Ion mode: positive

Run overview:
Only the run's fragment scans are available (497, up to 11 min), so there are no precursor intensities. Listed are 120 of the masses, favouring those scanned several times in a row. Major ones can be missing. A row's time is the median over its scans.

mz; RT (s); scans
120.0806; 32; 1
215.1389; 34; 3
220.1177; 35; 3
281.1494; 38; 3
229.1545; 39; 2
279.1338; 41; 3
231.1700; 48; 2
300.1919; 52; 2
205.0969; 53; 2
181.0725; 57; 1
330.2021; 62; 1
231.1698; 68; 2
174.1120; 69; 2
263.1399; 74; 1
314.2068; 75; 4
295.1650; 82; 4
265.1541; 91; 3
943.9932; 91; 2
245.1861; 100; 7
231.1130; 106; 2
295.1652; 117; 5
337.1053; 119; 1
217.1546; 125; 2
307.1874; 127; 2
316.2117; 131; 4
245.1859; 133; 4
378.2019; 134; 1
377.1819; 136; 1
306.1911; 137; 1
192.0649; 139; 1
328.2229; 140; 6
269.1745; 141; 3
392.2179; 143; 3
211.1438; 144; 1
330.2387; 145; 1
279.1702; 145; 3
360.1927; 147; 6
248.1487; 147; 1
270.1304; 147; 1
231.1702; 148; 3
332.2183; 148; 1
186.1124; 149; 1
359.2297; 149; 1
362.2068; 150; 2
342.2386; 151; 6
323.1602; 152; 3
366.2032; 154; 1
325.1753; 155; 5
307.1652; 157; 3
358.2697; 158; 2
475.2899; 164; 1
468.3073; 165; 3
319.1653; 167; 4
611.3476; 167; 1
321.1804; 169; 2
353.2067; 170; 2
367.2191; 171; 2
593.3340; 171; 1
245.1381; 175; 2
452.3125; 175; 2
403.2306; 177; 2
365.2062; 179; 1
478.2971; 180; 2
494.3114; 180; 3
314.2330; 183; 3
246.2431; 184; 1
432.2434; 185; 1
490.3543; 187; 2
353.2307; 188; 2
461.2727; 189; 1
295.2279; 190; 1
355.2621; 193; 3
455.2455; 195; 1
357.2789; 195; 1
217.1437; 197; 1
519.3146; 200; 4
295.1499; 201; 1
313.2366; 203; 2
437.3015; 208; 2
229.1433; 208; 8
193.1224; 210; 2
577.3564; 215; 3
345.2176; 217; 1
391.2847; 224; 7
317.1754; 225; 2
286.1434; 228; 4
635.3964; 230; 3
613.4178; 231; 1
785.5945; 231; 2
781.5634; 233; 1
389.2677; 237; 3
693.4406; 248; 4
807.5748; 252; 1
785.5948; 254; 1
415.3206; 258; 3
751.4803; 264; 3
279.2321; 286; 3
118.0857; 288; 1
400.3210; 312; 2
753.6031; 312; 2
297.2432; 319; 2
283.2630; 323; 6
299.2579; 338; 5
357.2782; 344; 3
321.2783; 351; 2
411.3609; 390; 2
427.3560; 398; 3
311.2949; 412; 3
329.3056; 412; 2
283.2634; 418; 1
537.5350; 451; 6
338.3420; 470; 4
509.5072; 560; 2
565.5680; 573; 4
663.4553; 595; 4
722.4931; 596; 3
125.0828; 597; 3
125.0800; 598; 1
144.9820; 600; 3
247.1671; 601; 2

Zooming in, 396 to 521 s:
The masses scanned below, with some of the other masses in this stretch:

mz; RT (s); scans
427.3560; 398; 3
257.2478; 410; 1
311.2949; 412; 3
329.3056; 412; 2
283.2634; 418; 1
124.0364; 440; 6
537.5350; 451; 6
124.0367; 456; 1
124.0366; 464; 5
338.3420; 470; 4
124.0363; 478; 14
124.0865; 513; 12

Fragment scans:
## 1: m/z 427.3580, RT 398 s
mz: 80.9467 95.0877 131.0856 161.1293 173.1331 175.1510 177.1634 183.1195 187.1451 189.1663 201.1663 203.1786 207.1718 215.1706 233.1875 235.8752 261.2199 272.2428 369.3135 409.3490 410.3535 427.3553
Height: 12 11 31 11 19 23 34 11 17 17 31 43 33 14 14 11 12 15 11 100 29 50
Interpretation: Ion formula C29H47O2+; adduct and structure open.

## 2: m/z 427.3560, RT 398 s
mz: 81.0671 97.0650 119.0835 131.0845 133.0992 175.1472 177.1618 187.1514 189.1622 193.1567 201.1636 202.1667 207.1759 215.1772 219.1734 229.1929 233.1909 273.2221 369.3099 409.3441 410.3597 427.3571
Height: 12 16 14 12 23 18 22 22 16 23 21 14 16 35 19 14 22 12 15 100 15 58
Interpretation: Precursor loses H2O to 409.3441. Ion formula probably C29H47O2+. A better scan would help confirm this.

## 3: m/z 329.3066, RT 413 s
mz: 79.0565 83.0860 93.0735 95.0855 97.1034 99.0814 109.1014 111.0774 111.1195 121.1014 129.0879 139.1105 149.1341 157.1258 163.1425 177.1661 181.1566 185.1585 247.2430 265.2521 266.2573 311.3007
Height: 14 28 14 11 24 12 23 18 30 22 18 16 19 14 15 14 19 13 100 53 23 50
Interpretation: Ion formula probably C20H41O3+.

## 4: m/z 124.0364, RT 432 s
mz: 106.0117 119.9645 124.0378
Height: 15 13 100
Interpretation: Ion formula probably C4H7NNaO2+. A better scan would help confirm this.

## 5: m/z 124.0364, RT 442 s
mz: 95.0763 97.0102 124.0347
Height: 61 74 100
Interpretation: Ion formula probably C4H7NNaO2+. A better scan would help confirm this.

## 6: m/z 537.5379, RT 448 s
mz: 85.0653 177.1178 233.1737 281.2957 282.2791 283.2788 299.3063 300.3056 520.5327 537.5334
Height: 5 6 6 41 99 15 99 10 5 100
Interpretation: Tentatively N-[2-(hexadecanoylamino)ethyl]hexadecanamide, CCCCCCCCCCCCCCCC(=O)NCCNC(=O)CCCCCCCCCCCCCCC or a related isomer (C34H68N2O2, [M+H]+). Likely class: Fatty Acyls.

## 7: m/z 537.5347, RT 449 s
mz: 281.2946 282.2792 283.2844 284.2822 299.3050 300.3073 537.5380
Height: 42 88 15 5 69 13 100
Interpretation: Tentatively N-[2-(hexadecanoylamino)ethyl]hexadecanamide, CCCCCCCCCCCCCCCC(=O)NCCNC(=O)CCCCCCCCCCCCCCC or a related isomer (C34H68N2O2, [M+H]+). Likely class: Fatty Acyls.

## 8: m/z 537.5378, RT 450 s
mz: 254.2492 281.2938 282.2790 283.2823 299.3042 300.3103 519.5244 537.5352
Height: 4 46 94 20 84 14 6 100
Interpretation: Tentatively N-[2-(hexadecanoylamino)ethyl]hexadecanamide, CCCCCCCCCCCCCCCC(=O)NCCNC(=O)CCCCCCCCCCCCCCC or a related isomer (C34H68N2O2, [M+H]+). Likely class: Fatty Acyls.

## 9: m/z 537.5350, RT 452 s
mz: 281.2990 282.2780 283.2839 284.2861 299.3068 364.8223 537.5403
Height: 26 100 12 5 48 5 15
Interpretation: Tentatively N-[2-(hexadecanoylamino)ethyl]hexadecanamide, CCCCCCCCCCCCCCCC(=O)NCCNC(=O)CCCCCCCCCCCCCCC or a related isomer (C34H68N2O2, [M+H]+). Likely class: Fatty Acyls. A better scan would help confirm this.

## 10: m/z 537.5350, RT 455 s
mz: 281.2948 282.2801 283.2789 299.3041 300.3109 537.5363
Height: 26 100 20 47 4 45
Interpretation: Tentatively N-[2-(hexadecanoylamino)ethyl]hexadecanamide, CCCCCCCCCCCCCCCC(=O)NCCNC(=O)CCCCCCCCCCCCCCC or a related isomer (C34H68N2O2, [M+H]+). Likely class: Fatty Acyls.

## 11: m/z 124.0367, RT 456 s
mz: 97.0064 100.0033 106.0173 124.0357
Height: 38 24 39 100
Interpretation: Ion formula probably C4H7NNaO2+. A better scan would help confirm this.

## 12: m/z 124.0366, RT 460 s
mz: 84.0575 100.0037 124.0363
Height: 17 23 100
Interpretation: Ion formula probably C4H7NNaO2+. A better scan would help confirm this.

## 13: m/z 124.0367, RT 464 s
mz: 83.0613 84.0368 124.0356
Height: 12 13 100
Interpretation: Ion formula probably C4H7NNaO2+. A better scan would help confirm this.

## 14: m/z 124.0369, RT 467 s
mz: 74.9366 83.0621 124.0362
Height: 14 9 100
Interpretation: Ion formula probably C4H7NNaO2+. A better scan would help confirm this.

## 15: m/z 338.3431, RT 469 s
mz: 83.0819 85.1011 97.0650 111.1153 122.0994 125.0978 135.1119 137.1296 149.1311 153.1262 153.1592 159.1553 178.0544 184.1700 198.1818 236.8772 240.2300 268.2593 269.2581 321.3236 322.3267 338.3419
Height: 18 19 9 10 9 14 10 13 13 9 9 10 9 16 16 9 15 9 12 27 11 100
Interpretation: Ion formula C22H44NO+; adduct and structure open. A better scan would help confirm this.

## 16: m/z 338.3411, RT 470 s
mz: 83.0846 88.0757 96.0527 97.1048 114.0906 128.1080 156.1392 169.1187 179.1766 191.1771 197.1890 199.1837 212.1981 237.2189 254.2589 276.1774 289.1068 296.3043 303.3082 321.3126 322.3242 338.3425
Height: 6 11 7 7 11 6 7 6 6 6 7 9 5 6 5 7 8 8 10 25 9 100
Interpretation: Precursor loses NH3 to 321.3126. A weak lead: FA 22:1 amide, C22H43NO, [M+H]+.

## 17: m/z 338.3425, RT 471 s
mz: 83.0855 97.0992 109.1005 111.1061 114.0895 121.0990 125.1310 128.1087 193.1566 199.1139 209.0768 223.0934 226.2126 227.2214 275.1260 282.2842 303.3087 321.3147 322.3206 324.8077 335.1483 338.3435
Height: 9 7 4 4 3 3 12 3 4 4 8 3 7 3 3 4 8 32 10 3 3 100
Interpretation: Precursor loses NH3 to 321.3147. Ion formula C22H44NO+; adduct and structure open.

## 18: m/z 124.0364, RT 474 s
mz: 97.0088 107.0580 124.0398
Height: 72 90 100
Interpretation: Ion formula probably C4H7NNaO2+. A better scan would help confirm this.

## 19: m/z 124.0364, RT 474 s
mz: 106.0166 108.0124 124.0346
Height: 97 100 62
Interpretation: Ion formula probably C4H7NNaO2+. A better scan would help confirm this.

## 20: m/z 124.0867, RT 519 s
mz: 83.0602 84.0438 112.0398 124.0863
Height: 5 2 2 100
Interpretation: Ion formula C6H10N3+; adduct and structure open.

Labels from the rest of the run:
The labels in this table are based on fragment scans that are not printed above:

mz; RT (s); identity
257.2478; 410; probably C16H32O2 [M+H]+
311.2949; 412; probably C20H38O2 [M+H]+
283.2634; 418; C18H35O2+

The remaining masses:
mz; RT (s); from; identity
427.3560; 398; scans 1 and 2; probably C29H47O2+
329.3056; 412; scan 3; tentatively C20H41O3+
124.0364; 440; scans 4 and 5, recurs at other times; tentatively C4H7NNaO2+ (perhaps background, or a peak's tail)
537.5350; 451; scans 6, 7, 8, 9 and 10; tentatively N-[2-(hexadecanoylamino)ethyl]hexadecanamide or an isomer, C34H68N2O2 [M+H]+, usually a lab contaminant
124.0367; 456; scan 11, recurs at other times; tentatively C4H7NNaO2+ (perhaps background, or a peak's tail)
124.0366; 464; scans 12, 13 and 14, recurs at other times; tentatively C4H7NNaO2+ (perhaps background, or a peak's tail)
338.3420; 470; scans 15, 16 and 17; tentatively FA 22:1 amide, C22H43NO [M+H]+, usually a lab contaminant
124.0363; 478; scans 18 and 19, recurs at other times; tentatively C4H7NNaO2+ (perhaps background, or a peak's tail)
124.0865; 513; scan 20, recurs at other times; C6H10N3+ (perhaps background, or a peak's tail)